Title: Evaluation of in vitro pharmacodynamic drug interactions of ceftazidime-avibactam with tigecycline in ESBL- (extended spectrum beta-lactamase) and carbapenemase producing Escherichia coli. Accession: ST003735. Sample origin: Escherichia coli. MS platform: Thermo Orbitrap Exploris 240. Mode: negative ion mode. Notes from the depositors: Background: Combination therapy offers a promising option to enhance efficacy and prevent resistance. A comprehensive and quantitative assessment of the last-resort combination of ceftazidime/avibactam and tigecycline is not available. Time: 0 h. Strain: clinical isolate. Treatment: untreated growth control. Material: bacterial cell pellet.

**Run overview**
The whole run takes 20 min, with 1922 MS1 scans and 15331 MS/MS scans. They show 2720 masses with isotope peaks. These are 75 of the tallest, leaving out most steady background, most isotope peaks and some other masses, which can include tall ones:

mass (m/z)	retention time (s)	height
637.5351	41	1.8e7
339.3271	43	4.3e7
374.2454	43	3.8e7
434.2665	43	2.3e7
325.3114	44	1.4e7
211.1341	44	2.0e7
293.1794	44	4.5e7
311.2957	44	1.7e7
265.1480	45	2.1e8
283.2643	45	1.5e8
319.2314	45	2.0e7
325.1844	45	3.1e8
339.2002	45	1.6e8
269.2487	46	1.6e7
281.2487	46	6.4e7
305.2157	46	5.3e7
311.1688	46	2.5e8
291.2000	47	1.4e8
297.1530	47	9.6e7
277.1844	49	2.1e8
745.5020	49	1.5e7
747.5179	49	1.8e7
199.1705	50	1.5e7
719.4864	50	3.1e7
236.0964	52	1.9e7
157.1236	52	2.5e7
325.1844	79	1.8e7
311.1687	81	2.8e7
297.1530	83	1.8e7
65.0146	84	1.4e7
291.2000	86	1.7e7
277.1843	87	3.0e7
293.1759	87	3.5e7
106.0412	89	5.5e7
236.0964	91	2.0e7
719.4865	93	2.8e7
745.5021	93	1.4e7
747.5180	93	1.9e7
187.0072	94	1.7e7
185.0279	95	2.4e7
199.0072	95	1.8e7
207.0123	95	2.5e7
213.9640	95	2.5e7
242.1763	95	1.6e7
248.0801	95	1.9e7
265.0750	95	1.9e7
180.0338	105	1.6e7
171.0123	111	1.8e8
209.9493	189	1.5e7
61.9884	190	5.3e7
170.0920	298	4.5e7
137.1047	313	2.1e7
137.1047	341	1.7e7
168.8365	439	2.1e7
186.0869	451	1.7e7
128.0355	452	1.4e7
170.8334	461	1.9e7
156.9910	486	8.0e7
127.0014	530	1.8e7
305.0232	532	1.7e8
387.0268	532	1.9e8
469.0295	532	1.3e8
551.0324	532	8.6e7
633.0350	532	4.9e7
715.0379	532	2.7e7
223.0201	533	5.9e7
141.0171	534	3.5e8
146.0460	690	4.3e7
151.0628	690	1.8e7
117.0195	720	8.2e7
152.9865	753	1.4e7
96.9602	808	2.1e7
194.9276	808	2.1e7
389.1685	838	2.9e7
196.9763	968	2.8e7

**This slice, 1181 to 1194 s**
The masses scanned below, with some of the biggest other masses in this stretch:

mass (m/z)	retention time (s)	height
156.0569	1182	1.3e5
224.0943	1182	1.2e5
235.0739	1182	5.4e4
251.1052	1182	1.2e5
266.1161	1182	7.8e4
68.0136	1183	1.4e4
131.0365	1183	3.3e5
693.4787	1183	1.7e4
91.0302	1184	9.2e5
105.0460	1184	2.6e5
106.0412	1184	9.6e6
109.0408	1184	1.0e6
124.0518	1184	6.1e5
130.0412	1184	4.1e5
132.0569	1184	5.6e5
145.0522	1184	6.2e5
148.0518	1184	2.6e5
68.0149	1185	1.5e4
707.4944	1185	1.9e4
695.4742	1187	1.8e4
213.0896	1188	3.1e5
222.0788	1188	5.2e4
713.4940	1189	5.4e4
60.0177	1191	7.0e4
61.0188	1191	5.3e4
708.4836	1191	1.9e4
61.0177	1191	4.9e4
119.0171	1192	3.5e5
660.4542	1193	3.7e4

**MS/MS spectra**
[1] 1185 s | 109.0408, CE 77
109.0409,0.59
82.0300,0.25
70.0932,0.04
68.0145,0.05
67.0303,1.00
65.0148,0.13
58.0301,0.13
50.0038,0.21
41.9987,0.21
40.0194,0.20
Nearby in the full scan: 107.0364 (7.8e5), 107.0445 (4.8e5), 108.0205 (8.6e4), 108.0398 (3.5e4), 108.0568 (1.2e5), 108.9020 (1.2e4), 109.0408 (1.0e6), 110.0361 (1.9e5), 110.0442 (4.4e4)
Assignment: C5H5N2O-; most likely C5H6N2O as [M-H]-. No structure assigned. Estimated probability 0.99.
Possible structures for C5H6N2O [M-H]- (probability): 0.30 N-[(Z)-2-cyanoethenyl]acetamide, CC(=O)NC=CC#N | 0.08 N-(1-cyanoethenyl)acetamide, C=C(C#N)NC(C)=O | 0.62 something else
Assigned peaks: 40.0194 C2H2N- | 41.9987 CNO- | 50.0038 C3N- | 65.0148 C3HN2- | 67.0303 C3H3N2- | 68.0145 C3H2NO- | 82.0300 C4H4NO- | 109.0409 C5H5N2O- (precursor)

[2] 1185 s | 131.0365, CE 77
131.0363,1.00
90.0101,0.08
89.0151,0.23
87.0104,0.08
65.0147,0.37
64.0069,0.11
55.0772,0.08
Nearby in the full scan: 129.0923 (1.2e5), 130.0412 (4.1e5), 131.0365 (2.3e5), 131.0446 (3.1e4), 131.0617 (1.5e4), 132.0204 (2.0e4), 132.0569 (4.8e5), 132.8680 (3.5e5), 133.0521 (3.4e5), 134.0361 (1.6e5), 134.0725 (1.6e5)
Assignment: The ion is C6H3N4-. Estimated probability 1.00. Likely class: Organonitrogen compounds.
Assigned peaks: 64.0069 C3N2-• | 65.0147 C3HN2- | 90.0101 C4N3- | 131.0363 C6H3N4- (precursor)

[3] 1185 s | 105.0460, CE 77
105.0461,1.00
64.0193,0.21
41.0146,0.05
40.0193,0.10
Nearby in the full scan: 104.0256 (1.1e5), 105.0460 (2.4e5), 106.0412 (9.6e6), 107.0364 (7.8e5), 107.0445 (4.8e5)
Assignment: The ion is C6H5N2-. Estimated probability 0.98.
Assigned peaks: 40.0193 C2H2N- | 64.0193 C4H2N- | 105.0461 C6H5N2- (precursor)

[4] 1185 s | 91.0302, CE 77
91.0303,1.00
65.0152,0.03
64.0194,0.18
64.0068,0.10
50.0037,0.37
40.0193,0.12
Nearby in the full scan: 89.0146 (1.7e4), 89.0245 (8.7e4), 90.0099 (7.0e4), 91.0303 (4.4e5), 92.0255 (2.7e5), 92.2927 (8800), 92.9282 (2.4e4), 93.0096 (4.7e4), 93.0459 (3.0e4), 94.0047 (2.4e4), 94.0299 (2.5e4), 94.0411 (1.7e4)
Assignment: The ion is C5H3N2-. Estimated probability 1.00.
Assigned peaks: 50.0037 C3N- | 64.0068 C3N2-• | 64.0194 C4H2N- | 65.0152 C3HN2- | 91.0303 C5H3N2- (precursor)

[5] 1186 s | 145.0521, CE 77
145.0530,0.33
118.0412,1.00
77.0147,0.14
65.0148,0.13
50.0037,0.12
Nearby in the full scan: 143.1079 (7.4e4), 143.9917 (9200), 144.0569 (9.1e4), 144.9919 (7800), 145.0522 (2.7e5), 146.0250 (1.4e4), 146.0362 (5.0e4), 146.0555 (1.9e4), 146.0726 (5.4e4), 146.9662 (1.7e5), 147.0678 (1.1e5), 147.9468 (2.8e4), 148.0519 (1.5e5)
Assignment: C7H5N4-; most likely C7H6N4 as [M-H]-. No structure assigned. Estimated probability 0.99.
Assigned peaks: 50.0037 C3N- | 65.0148 C3HN2- | 77.0147 C4HN2- | 118.0412 C6H4N3- | 145.0530 C7H5N4- (precursor)

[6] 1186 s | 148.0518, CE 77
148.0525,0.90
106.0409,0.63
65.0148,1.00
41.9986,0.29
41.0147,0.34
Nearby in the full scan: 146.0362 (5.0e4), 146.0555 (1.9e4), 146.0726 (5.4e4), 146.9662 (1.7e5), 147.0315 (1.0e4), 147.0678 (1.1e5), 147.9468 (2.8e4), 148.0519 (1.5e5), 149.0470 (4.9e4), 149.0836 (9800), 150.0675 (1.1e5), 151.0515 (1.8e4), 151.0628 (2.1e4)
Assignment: C7H6N3O-; most likely C7H7N3O as [M-H]-. No structure assigned. Estimated probability 0.93.
Possible structures for C7H7N3O [M-H]- (probability): 0.06 1-(2-oxopropyl)pyrazole-4-carbonitrile, CC(=O)Cn1cc(C#N)cn1 | 0.03 7-methyl-8H-imidazo[1,2-a]pyrimidin-5-one, Cc1cc(=O)n2ccnc2[nH]1 | 0.03 5-methyl-1H-pyrazolo[1,5-a]pyrimidin-7-one, Cc1cc(=O)n2[nH]ccc2n1 | 0.88 something else
Assigned peaks: 41.9986 CNO- | 65.0148 C3HN2- | 106.0409 C5H4N3- | 148.0525 C7H6N3O- (precursor)

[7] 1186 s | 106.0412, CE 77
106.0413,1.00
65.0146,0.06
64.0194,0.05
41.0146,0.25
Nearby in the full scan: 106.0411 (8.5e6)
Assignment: C5H4N3-; most likely C5H5N3 as [M-H]-. No structure assigned. Estimated probability 0.90.
Possible structures for C5H5N3 [M-H]- (probability): 0.10 5-ethynyl-1H-imidazol-2-amine, C#Cc1cnc(N)[nH]1 | 0.04 CC(CC#N)=NC#N (in silico) | 0.86 something else
Assigned peaks: 64.0194 C4H2N- | 65.0146 C3HN2- | 106.0413 C5H4N3- (precursor)

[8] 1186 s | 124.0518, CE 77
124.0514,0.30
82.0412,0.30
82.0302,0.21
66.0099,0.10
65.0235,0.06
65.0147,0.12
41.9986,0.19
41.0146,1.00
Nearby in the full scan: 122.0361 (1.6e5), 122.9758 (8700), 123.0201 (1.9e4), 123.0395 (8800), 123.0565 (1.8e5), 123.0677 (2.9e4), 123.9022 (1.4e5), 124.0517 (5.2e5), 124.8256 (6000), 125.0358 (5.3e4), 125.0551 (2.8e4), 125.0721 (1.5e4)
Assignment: The ion is C5H6N3O-. Estimated probability 1.00.
Assigned peaks: 41.9986 CNO- | 65.0147 C3HN2- | 82.0302 C4H4NO- | 82.0412 C3H4N3- | 124.0514 C5H6N3O- (precursor)

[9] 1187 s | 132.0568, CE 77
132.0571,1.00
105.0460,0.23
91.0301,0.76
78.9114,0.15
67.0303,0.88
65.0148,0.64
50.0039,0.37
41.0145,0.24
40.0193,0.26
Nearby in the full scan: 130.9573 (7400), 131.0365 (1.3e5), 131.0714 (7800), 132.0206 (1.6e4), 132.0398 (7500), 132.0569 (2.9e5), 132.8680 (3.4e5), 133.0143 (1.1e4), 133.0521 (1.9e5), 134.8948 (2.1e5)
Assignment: The ion is C7H6N3-. Estimated probability 1.00.
Assigned peaks: 40.0193 C2H2N- | 50.0039 C3N- | 65.0148 C3HN2- | 67.0303 C3H3N2- | 91.0301 C5H3N2- | 105.0460 C6H5N2- | 132.0571 C7H6N3- (precursor)

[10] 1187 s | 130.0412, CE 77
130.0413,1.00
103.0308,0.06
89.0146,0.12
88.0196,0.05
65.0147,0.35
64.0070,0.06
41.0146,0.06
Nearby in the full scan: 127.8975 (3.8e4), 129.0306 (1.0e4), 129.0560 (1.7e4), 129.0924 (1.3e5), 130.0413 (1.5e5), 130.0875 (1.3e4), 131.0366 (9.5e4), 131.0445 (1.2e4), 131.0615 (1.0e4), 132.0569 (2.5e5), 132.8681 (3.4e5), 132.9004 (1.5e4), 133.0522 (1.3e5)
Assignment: The ion is C7H4N3-. Estimated probability 1.00.
Assigned peaks: 64.0070 C3N2-• | 65.0147 C3HN2- | 130.0413 C7H4N3- (precursor)

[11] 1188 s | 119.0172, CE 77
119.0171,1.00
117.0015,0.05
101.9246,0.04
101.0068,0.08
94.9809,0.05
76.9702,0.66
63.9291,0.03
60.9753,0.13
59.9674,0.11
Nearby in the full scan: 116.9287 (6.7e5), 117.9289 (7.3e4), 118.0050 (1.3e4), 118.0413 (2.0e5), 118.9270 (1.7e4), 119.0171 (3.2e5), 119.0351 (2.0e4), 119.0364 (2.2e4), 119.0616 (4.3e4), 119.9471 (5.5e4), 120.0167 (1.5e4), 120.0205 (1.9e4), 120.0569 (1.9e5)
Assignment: Best ion formula, uncertain: C4H7O2S-. Estimated probability 0.51.
Assigned peaks: 60.9753 CHOS- | 76.9702 CHO2S- | 101.0068 C4H5OS- | 119.0171 C4H7O2S- (precursor)

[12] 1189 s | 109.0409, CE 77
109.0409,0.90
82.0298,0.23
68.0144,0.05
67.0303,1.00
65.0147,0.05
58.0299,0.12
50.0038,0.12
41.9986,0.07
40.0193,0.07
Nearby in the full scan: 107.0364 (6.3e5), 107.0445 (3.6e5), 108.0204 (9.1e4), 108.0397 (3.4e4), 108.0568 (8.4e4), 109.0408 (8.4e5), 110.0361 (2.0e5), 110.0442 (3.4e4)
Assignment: C5H5N2O-; most likely C5H6N2O as [M-H]-. No structure assigned. Estimated probability 0.99.
Possible structures for C5H6N2O [M-H]- (probability): 0.30 N-[(Z)-2-cyanoethenyl]acetamide, CC(=O)NC=CC#N | 0.08 N-(1-cyanoethenyl)acetamide, C=C(C#N)NC(C)=O | 0.62 something else
Assigned peaks: 40.0193 C2H2N- | 41.9986 CNO- | 50.0038 C3N- | 65.0147 C3HN2- | 67.0303 C3H3N2- | 68.0144 C3H2NO- | 82.0298 C4H4NO- | 109.0409 C5H5N2O- (precursor)

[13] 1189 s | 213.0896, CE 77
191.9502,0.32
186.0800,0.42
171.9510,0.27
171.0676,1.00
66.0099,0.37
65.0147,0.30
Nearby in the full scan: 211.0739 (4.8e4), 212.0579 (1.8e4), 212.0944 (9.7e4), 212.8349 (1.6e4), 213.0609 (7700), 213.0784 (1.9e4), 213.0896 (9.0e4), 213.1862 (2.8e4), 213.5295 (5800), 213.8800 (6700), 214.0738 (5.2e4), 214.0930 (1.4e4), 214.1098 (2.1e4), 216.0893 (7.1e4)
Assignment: The ion is C10H9N6-. Estimated probability 0.90.
Assigned peaks: 65.0147 C3HN2- | 171.0676 C9H7N4-

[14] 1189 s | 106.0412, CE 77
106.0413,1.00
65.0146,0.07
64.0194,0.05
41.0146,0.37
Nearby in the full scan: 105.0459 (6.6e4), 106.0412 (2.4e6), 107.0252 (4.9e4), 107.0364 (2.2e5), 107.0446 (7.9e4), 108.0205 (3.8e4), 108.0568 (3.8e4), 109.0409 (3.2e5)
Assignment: C5H4N3-; most likely C5H5N3 as [M-H]-. No structure assigned. Estimated probability 0.90.
Possible structures for C5H5N3 [M-H]- (probability): 0.10 5-ethynyl-1H-imidazol-2-amine, C#Cc1cnc(N)[nH]1 | 0.04 CC(CC#N)=NC#N (in silico) | 0.86 something else
Assigned peaks: 64.0194 C4H2N- | 65.0146 C3HN2- | 106.0413 C5H4N3- (precursor)

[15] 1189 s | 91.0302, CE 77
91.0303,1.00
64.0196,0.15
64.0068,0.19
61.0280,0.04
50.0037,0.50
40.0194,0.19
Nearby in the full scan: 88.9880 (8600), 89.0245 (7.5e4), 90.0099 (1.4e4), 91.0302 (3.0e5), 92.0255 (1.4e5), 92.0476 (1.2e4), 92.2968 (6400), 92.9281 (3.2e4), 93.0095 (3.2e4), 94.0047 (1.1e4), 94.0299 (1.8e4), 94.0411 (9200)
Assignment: The ion is C5H3N2-. Estimated probability 1.00.
Assigned peaks: 50.0037 C3N- | 64.0068 C3N2-• | 64.0196 C4H2N- | 91.0303 C5H3N2- (precursor)

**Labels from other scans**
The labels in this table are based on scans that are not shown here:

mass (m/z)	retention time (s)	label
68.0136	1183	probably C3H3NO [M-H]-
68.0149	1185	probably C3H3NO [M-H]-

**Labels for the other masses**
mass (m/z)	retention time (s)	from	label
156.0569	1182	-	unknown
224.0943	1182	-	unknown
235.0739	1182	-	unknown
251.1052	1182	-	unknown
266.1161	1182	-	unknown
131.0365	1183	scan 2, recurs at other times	C6H3N4- (perhaps background, or a peak's tail)
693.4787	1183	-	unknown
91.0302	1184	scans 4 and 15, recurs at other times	C5H3N2- (perhaps background, or a peak's tail)
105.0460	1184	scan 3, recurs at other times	C6H5N2- (perhaps background, or a peak's tail)
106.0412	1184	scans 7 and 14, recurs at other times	probably C5H5N3 [M-H]- (perhaps background, or a peak's tail)
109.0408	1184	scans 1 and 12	probably C5H6N2O [M-H]-
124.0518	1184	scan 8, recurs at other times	C5H6N3O- (perhaps background, or a peak's tail)
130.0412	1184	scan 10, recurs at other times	C7H4N3- (perhaps background, or a peak's tail)
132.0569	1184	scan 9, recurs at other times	C7H6N3- (perhaps background, or a peak's tail)
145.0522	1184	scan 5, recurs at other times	probably C7H6N4 [M-H]- (perhaps background, or a peak's tail)
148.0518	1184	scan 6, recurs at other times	probably C7H7N3O [M-H]- (perhaps background, or a peak's tail)
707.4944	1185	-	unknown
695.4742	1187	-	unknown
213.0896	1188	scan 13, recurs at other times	C10H9N6- (perhaps background, or a peak's tail)
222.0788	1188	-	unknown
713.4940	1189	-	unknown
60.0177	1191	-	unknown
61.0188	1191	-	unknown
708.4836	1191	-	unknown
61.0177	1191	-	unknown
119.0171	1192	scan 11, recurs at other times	tentatively C4H7O2S- (perhaps background, or a peak's tail)
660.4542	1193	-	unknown